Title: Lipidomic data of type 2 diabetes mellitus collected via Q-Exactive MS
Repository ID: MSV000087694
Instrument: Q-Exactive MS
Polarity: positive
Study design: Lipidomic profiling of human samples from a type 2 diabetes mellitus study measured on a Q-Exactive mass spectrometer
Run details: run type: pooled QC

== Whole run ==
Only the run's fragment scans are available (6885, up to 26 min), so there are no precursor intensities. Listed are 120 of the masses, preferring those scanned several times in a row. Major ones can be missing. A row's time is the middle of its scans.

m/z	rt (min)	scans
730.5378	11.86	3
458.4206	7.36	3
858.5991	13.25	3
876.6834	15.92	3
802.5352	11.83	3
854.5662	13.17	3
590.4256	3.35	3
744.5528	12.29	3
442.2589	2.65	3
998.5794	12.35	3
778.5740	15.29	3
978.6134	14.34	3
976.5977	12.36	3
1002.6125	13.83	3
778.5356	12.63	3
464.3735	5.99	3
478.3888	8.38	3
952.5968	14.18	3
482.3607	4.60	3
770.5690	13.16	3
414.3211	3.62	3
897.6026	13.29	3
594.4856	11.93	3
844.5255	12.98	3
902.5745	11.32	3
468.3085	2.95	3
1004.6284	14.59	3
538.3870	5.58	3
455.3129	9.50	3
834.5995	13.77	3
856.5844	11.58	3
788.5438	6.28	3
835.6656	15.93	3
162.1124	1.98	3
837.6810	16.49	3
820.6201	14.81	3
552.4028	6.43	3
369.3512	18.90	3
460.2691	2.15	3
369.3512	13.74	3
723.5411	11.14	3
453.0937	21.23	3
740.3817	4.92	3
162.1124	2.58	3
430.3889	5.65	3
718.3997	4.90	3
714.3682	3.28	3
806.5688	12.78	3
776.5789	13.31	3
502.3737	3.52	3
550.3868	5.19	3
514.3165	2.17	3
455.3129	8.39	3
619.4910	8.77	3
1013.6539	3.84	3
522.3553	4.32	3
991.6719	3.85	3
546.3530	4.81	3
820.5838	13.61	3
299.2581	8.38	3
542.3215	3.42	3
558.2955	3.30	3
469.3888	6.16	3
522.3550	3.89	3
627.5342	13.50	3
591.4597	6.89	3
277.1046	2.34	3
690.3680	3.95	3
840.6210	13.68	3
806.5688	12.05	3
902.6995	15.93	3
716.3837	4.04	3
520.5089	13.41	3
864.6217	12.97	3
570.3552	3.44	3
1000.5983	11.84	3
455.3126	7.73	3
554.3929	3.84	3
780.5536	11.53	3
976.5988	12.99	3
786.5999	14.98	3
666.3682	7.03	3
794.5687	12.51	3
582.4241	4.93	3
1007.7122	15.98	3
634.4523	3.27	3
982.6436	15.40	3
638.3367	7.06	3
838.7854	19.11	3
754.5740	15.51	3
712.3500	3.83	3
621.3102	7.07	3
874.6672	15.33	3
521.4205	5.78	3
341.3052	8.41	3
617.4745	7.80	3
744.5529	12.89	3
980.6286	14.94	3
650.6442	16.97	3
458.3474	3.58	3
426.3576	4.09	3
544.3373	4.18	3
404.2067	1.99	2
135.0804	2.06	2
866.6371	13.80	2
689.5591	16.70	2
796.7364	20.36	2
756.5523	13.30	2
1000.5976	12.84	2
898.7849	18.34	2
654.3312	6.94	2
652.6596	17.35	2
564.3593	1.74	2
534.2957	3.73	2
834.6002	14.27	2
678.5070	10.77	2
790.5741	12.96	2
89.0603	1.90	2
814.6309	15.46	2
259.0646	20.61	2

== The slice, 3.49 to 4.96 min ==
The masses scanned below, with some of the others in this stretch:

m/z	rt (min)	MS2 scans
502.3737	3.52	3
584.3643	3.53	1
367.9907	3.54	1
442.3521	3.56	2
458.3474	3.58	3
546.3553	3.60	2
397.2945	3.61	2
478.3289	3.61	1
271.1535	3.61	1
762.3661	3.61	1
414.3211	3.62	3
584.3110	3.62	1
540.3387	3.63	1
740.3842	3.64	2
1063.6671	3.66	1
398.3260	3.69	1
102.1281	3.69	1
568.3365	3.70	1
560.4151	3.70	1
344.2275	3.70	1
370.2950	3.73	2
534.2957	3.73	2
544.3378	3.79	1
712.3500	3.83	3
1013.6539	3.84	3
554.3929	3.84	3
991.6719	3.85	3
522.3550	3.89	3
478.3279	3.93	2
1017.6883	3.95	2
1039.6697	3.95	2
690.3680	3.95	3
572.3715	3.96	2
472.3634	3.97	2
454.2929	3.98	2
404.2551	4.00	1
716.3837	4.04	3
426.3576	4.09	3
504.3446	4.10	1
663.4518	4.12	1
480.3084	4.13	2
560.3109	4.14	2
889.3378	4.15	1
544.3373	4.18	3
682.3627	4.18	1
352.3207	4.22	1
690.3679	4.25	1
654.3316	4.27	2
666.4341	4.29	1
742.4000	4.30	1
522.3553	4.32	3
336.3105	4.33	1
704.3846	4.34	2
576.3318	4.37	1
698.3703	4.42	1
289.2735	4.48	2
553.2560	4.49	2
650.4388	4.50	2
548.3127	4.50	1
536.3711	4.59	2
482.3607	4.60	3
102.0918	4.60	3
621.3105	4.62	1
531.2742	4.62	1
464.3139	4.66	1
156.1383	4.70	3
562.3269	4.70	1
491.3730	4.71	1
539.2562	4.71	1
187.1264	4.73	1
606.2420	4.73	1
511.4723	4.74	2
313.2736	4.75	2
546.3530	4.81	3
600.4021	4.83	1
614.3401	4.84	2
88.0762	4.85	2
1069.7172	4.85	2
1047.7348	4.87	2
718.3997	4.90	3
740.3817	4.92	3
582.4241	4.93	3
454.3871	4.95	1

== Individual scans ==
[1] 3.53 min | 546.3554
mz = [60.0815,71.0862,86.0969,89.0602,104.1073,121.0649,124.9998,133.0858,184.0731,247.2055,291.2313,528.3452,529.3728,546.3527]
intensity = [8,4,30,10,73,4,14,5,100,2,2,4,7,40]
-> lysophosphatidylcholine; LPC 20:3; C28H52NO7P; [M+H]+.
Assigned peaks: m/z 546.3527 precursor; m/z 528.3452 C28H51NO6P+; m/z 184.0731 C5H15NO4P+; m/z 124.9998 C2H6O4P+; m/z 121.0649 C8H9O+; m/z 104.1073 C5H14NO+; m/z 86.0969 C5H12N+; m/z 60.0815 C3H10N+

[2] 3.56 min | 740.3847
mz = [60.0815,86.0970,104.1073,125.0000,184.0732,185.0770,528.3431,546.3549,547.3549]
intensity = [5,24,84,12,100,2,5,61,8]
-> By mass alone: 104.1073 C5H14NO+, 86.0970 C5H12N+, 60.0815 C3H10N+. No formula scored well. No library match.

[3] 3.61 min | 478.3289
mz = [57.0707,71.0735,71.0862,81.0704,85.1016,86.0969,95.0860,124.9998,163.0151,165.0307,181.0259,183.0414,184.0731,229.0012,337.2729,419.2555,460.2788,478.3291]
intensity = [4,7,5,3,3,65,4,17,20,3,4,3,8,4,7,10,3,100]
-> Likely the lipid LPC 16:0 (C24H50NO7P, [M+H-H2O]+).
Assigned peaks: m/z 478.3291 precursor; m/z 419.2555 C21H40O6P+; m/z 184.0731 C5H15NO4P+; m/z 181.0259 C5H10O5P+; m/z 165.0307 C5H10O4P+; m/z 163.0151 C5H8O4P+; m/z 124.9998 C2H6O4P+; m/z 95.0860 C7H11+; m/z 86.0969 C5H12N+; m/z 85.1016 C6H13+; m/z 81.0704 C6H9+; m/z 71.0862 C5H11+; m/z 57.0707 C4H9+

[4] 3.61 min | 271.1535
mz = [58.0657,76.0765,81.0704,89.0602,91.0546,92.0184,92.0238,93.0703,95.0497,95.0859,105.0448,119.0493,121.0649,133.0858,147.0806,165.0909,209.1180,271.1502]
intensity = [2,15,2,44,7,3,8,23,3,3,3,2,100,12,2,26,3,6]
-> Likely 2-[2-[2-(2-phenoxyethoxy)ethoxy]ethoxy]ethanol, OCCOCCOCCOCCOc1ccccc1 (C14H22O5, [M+H]+). Likely class: Phenol ethers.
Candidates for C14H22O5 [M+H]+, with the chance of each: 2-[2-[2-(2-phenoxyethoxy)ethoxy]ethoxy]ethanol, OCCOCCOCCOCCOc1ccccc1: 76%; other: 24%
Assigned peaks: m/z 165.0909 C10H13O2+ (*CCOCCOc1ccccc1); m/z 133.0858 C6H13O3+ (*CCOCCOCCO); m/z 121.0649 C8H9O+ (*CCOc1ccccc1); m/z 93.0703 C7H9+; m/z 91.0546 C7H7+; m/z 89.0602 C4H9O2+ (*CCOCCO)

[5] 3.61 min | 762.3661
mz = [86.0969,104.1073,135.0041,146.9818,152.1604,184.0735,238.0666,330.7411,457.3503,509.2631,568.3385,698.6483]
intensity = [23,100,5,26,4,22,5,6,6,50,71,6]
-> By mass alone: 104.1073 C5H14NO+, 86.0969 C5H12N+. No formula scored well. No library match.

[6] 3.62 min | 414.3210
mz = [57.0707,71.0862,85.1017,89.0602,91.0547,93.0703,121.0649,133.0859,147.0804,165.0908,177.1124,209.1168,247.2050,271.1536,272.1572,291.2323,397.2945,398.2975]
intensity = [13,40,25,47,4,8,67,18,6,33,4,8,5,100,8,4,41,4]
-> Ion formula C23H44NO5+; adduct and structure open.
Assigned peaks: m/z 165.0908 C10H13O2+; m/z 147.0804 C10H11O+; m/z 121.0649 C8H9O+; m/z 93.0703 C7H9+; m/z 85.1017 C6H13+; m/z 71.0862 C5H11+; m/z 57.0707 C4H9+

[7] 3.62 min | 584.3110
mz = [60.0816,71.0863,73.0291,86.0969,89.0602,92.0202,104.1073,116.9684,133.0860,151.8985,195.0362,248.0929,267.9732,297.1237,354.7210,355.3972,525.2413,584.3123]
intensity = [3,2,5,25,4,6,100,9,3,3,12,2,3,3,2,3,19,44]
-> Comes out with scan 1, and the two masses fit one molecule, C28H52NO7P, as [M+H]+ there and [M+K]+ here. Tentatively the lipid LPC 20:3 (C28H52NO7P, [M+K]+). This ion alone may not settle the call.
Assigned peaks: m/z 584.3123 precursor; m/z 104.1073 C5H14NO+; m/z 86.0969 C5H12N+; m/z 73.0291 C3H5O2+

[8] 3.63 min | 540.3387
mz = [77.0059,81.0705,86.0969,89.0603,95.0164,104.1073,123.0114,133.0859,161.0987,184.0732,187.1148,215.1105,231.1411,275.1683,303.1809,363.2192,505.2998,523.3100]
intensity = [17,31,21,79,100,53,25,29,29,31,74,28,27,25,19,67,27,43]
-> By mass alone: 133.0859 C6H13O3+, 104.1073 C5H14NO+, 89.0603 C4H9O2+, 86.0969 C5H12N+, 81.0705 C6H9+. No formula scored well. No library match.

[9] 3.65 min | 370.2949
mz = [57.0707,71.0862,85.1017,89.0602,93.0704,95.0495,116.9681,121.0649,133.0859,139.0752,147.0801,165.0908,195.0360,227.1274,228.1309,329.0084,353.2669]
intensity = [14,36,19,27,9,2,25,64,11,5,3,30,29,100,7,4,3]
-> Ion C21H40NO4+, likely [M+NH4]+ of C21H36O4; structure open. Likely class: Phenol ethers.
Candidates for C21H36O4 [M+NH4]+, with the chance of each: CCCCCCC(C)(C)c1ccc(OCCOCCOCCO)cc1: 29%; other: 71%
Assigned peaks: m/z 165.0908 C10H13O2+; m/z 139.0752 C8H11O2+; m/z 121.0649 C8H9O+; m/z 93.0704 C7H9+; m/z 85.1017 C6H13+; m/z 71.0862 C5H11+; m/z 57.0707 C4H9+

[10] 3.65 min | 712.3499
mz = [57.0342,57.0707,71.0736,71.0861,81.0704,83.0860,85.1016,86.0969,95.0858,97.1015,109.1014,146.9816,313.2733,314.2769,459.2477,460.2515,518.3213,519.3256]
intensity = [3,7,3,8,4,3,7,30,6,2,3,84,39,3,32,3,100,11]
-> By mass alone: 95.0858 C7H11+, 86.0969 C5H12N+, 85.1016 C6H13+, 71.0861 C5H11+. No formula scored well. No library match.

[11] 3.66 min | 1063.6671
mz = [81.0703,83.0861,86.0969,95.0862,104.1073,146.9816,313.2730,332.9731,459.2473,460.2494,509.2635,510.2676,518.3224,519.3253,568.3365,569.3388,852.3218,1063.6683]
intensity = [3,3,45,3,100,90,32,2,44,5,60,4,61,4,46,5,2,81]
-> By mass alone: 104.1073 C5H14NO+, 86.0969 C5H12N+. No formula scored well. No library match.

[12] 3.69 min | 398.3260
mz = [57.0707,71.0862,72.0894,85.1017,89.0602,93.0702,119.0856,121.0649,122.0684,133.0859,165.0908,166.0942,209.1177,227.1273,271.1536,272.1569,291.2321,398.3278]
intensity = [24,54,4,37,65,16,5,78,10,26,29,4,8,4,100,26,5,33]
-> Ion C23H44NO4+, likely [M+NH4]+ of C23H40O4; structure open. Likely class: Phenol ethers.
Assigned peaks: m/z 398.3278 precursor; m/z 209.1177 C12H17O3+; m/z 165.0908 C10H13O2+; m/z 121.0649 C8H9O+; m/z 119.0856 C9H11+; m/z 93.0702 C7H9+; m/z 85.1017 C6H13+; m/z 71.0862 C5H11+; m/z 57.0707 C4H9+

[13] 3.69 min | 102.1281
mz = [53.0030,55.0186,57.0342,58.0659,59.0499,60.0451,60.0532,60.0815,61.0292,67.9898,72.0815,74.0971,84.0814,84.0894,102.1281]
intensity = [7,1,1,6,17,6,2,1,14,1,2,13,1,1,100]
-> Ion formula probably C6H16N+. May be an in-source fragment.

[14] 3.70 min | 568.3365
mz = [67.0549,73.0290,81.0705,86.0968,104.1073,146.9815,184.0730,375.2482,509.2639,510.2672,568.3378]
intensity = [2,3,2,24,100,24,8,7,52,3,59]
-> Ion C28H52NNaO7P+, likely [M+Na]+ of C28H52NO7P; structure open. Likely class: Glycerophospholipids.
Assigned peaks: m/z 568.3378 precursor; m/z 509.2639 C25H43NaO7P+; m/z 146.9815 C2H5NaO4P+; m/z 104.1073 C5H14NO+; m/z 86.0968 C5H12N+

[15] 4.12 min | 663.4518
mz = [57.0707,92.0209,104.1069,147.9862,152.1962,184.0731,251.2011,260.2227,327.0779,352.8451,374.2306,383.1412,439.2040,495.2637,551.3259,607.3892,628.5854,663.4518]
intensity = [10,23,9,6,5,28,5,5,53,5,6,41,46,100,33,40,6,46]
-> Ion formula probably C42H64O4P+. The call may need more than this one scan.

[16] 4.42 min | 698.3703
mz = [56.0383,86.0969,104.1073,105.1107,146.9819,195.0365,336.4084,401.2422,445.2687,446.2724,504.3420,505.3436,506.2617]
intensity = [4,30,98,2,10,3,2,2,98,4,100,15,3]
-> By mass alone: 104.1073 C5H14NO+, 86.0969 C5H12N+. No formula scored well. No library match.

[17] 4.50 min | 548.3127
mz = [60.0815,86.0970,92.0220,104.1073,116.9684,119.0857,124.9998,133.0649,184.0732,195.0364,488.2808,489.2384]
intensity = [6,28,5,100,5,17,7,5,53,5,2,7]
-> By mass alone: 119.0857 C9H11+, 104.1073 C5H14NO+, 86.0970 C5H12N+. No formula scored well. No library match.

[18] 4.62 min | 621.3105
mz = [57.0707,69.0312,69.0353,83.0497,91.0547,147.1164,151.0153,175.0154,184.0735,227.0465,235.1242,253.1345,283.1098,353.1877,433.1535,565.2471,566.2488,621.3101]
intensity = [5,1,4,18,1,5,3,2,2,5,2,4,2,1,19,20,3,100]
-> Ion formula probably C33H51O7P2+.

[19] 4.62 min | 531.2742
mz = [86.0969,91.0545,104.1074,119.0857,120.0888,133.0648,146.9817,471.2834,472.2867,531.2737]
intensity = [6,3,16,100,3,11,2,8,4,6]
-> By mass alone: 119.0857 C9H11+, 104.1074 C5H14NO+, 86.0969 C5H12N+. No formula scored well. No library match.

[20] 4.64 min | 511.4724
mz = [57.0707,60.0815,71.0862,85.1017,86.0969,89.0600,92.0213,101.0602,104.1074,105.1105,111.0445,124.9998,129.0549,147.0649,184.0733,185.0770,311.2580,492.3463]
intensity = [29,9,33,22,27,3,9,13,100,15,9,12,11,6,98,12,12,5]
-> By mass alone: 129.0549 C6H9O3+, 111.0445 C6H7O2+, 104.1074 C5H14NO+, 101.0602 C5H9O2+, 86.0969 C5H12N+, 85.1017 C6H13+, 71.0862 C5H11+, 60.0815 C3H10N+. No formula scored well. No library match.

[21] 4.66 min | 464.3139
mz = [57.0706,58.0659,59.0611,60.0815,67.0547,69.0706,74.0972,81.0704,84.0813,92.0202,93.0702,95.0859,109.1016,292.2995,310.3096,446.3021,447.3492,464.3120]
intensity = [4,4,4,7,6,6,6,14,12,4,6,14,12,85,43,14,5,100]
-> By mass alone: 109.1016 C8H13+, 95.0859 C7H11+, 93.0702 C7H9+, 84.0813 C5H10N+, 81.0704 C6H9+, 74.0972 C4H12N+, 69.0706 C5H9+, 67.0547 C5H7+. No formula scored well. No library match.

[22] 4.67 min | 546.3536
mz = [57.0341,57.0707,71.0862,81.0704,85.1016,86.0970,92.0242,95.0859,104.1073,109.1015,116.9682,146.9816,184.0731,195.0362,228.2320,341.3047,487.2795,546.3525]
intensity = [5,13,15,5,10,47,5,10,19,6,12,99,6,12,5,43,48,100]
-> Ion C26H54NNaO7P+, likely [M+Na]+ of C26H54NO7P; structure open. Likely class: Glycerophospholipids.
Assigned peaks: m/z 546.3525 precursor; m/z 487.2795 C23H45NaO7P+; m/z 341.3047 C21H41O3+; m/z 228.2320 C14H30NO+; m/z 146.9816 C2H5NaO4P+; m/z 109.1015 C8H13+; m/z 104.1073 C5H14NO+; m/z 95.0859 C7H11+; m/z 86.0970 C5H12N+; m/z 85.1016 C6H13+; m/z 81.0704 C6H9+; m/z 71.0862 C5H11+; m/z 57.0707 C4H9+; m/z 57.0341 C3H5O+

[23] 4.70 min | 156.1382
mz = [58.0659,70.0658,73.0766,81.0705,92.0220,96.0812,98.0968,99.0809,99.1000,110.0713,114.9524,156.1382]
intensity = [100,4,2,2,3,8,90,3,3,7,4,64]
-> Tentatively Triacetonamine, CC1(C)CC(=O)CC(C)(C)N1 (C9H17NO, [M+H]+).
Candidates for C9H17NO [M+H]+, with the chance of each: Triacetonamine, CC1(C)CC(=O)CC(C)(C)N1: 66%; other: 34%
Assigned peaks: m/z 156.1382 precursor; m/z 98.0968 C6H12N+; m/z 96.0812 C6H10N+; m/z 58.0659 C3H8N+

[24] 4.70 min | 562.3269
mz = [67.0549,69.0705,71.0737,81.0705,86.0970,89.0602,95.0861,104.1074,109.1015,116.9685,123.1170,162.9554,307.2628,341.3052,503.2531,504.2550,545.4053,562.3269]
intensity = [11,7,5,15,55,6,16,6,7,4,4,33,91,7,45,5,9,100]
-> Ion formula C26H54KNO7P+; adduct and structure open. This scan alone may not settle the call.
Assigned peaks: m/z 562.3269 precursor; m/z 503.2531 C23H45KO7P+; m/z 341.3052 C21H41O3+; m/z 162.9554 C2H5KO4P+; m/z 123.1170 C9H15+; m/z 109.1015 C8H13+; m/z 104.1074 C5H14NO+; m/z 95.0861 C7H11+; m/z 86.0970 C5H12N+; m/z 81.0705 C6H9+; m/z 69.0705 C5H9+; m/z 67.0549 C5H7+

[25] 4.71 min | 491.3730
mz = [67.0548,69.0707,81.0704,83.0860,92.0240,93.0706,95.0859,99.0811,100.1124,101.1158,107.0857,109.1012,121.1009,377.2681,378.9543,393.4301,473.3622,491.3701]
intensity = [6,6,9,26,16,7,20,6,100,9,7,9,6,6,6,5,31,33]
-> By mass alone: 109.1012 C8H13+, 107.0857 C8H11+, 100.1124 C6H14N+, 99.0811 C6H11O+, 95.0859 C7H11+, 93.0706 C7H9+, 83.0860 C6H11+, 81.0704 C6H9+, 67.0548 C5H7+. No formula scored well. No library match.

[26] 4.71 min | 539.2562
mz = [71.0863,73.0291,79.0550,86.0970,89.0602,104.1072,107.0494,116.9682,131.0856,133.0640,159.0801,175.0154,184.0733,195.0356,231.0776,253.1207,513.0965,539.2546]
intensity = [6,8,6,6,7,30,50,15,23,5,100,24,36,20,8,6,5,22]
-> By mass alone: 131.0856 C10H11+, 107.0494 C7H7O+, 104.1072 C5H14NO+, 89.0602 C4H9O2+, 86.0970 C5H12N+, 79.0550 C6H7+, 73.0291 C3H5O2+, 71.0863 C5H11+. No formula scored well. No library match.

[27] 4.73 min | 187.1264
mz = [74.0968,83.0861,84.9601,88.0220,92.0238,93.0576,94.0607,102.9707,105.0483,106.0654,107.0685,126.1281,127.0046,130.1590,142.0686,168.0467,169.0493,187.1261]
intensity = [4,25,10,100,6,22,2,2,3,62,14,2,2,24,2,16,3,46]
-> [M+H]+ of C9H18N2S; a weak lead is 3-cyclohexyl-1,1-dimethylthiourea, CN(C)C(=S)NC1CCCCC1 or something close to it.
Candidates for C9H18N2S [M+H]+, with the chance of each: 3-cyclohexyl-1,1-dimethylthiourea, CN(C)C(=S)NC1CCCCC1: 36%; other: 64%
Assigned peaks: m/z 187.1261 precursor; m/z 93.0576 C6H7N+•; m/z 88.0220 C3H6NS+; m/z 83.0861 C6H11+; m/z 74.0968 C4H12N+

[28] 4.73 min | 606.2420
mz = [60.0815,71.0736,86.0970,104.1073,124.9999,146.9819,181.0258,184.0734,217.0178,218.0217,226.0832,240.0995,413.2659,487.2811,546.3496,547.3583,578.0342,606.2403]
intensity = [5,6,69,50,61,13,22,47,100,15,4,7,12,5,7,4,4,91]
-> By mass alone: 104.1073 C5H14NO+, 86.0970 C5H12N+, 60.0815 C3H10N+. No formula scored well. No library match.

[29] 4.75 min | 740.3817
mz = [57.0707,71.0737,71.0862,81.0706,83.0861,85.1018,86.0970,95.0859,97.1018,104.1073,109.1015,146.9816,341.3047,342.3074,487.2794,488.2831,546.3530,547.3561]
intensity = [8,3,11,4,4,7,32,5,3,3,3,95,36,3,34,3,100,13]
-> By mass alone: 95.0859 C7H11+, 86.0970 C5H12N+, 85.1018 C6H13+, 71.0862 C5H11+. No formula scored well. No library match.

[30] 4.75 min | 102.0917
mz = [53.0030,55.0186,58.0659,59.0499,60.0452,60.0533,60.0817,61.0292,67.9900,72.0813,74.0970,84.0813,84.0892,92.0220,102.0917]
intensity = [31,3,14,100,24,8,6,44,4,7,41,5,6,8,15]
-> Ion formula probably C5H12NO+.
Assigned peaks: m/z 102.0917 precursor; m/z 84.0813 C5H10N+; m/z 74.0970 C4H12N+; m/z 72.0813 C4H10N+; m/z 60.0817 C3H10N+; m/z 60.0452 C2H6NO+; m/z 59.0499 C3H7O+; m/z 58.0659 C3H8N+

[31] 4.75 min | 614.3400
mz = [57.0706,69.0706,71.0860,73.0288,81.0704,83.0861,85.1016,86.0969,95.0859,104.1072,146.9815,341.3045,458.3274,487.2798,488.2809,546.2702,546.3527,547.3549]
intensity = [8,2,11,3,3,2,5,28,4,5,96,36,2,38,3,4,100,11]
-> By mass alone: 104.1072 C5H14NO+, 86.0969 C5H12N+, 71.0860 C5H11+, 57.0706 C4H9+. No formula scored well. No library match.

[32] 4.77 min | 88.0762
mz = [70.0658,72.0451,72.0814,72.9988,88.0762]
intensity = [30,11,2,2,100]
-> Ion C4H10NO+, likely [M+H]+ of C4H9NO; structure open.
Assigned peaks: m/z 88.0762 precursor; m/z 72.0451 C3H6NO+; m/z 70.0658 C4H8N+

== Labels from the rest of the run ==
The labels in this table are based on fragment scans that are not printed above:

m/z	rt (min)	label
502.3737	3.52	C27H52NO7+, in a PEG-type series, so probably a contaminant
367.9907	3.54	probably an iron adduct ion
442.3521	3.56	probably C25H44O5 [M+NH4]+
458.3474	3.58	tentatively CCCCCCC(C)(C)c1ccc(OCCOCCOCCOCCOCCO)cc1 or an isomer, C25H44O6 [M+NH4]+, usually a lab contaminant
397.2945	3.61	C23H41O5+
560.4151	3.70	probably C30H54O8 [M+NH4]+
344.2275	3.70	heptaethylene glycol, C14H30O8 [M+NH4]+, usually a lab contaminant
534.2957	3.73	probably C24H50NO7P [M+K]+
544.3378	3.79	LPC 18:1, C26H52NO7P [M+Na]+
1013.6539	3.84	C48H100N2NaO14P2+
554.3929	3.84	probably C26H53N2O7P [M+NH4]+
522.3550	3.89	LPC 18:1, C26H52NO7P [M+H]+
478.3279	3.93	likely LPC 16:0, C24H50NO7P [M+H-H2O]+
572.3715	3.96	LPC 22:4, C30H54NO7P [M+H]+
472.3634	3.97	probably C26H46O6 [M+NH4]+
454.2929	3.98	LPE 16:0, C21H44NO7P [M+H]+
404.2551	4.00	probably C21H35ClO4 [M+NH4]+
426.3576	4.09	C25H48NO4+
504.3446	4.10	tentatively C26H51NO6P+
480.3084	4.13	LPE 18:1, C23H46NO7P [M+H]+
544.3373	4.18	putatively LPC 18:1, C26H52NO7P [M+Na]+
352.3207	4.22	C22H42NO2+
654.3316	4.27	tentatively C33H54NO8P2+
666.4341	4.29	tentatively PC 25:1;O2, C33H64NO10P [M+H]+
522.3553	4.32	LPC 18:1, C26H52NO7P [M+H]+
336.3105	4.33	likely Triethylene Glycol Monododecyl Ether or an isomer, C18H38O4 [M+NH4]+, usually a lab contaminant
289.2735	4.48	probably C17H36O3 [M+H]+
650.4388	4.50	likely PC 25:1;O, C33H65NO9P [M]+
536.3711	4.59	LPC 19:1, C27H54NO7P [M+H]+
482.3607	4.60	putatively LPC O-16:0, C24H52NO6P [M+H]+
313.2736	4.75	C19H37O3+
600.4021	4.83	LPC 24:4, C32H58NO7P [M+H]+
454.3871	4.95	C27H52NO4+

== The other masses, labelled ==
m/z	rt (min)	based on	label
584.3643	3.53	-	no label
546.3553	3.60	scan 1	LPC 20:3, C28H52NO7P [M+H]+
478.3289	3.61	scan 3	likely LPC 16:0, C24H50NO7P [M+H-H2O]+
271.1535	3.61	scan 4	likely 2-[2-[2-(2-phenoxyethoxy)ethoxy]ethoxy]ethanol, C14H22O5 [M+H]+, usually a lab contaminant
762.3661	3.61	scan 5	no label
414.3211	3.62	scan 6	C23H44NO5+, in a PEG-type series, so probably a contaminant
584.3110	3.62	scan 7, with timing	probably [M+K]+ of the molecule that gives 546.3553 (LPC 20:3)
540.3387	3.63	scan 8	no label
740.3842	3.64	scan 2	no label
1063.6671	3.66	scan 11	no label
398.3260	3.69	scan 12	probably C23H40O4 [M+NH4]+
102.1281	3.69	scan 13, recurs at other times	tentatively C6H16N+ (perhaps background, or a peak's tail)
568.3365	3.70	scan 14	probably C28H52NO7P [M+Na]+
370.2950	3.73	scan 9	probably C21H36O4 [M+NH4]+, in a PEG-type series, so probably a contaminant
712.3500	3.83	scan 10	no label
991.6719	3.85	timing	probably [2M+H]+ of the molecule that gives 478.3279 (likely LPC 16:0)
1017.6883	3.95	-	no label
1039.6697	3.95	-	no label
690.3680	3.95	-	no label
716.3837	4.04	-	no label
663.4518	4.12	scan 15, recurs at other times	tentatively C42H64O4P+ (perhaps background, or a peak's tail)
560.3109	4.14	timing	probably [M+K]+ of the molecule that gives 544.3373 (putatively LPC 18:1)
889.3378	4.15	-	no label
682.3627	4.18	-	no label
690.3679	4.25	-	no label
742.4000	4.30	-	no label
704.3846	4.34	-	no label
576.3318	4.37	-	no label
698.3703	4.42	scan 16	no label
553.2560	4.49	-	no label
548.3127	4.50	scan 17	no label
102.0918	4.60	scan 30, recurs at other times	tentatively C5H12NO+ (perhaps background, or a peak's tail)
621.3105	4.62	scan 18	tentatively C33H51O7P2+
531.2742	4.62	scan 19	no label
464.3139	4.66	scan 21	no label
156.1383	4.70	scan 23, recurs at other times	tentatively Triacetonamine, C9H17NO [M+H]+, usually a lab contaminant (perhaps background, or a peak's tail)
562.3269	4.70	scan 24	probably C26H54KNO7P+
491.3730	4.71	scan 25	no label
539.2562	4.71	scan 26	no label
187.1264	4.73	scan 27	tentatively 3-cyclohexyl-1,1-dimethylthiourea or an isomer, C9H18N2S [M+H]+
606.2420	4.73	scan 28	no label
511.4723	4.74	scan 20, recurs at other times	no label (perhaps background, or a peak's tail)
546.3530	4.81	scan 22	probably C26H54NO7P [M+Na]+
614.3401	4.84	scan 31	no label
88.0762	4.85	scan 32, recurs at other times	probably C4H9NO [M+H]+ (perhaps background, or a peak's tail)
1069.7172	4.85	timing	probably [2M+Na]+ of the molecule that gives 546.3530 (C26H54NO7P)
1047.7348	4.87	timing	probably [2M+H]+ of the molecule that gives 546.3530 (C26H54NO7P)
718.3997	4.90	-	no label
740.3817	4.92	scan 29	no label
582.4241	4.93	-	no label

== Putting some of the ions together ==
- At 3.60 min, 2 masses probably come from one molecule, LPC 20:3 (C28H52NO7P): 546.3553 [M+H]+ and 584.3110 [M+K]+.
- At 3.93 min, 2 masses probably come from one molecule, likely LPC 16:0 (C24H50NO7P): 478.3279 [M+H-H2O]+ and 991.6719 [2M+H]+.
- At 4.18 min, 2 masses probably come from one molecule, putatively LPC 18:1 (C26H52NO7P): 544.3373 [M+Na]+ and 560.3109 [M+K]+.
- At 4.81 min, 3 masses probably come from one molecule, C26H54NO7P: 546.3530 [M+Na]+, 1047.7348 [2M+H]+ and 1069.7172 [2M+Na]+.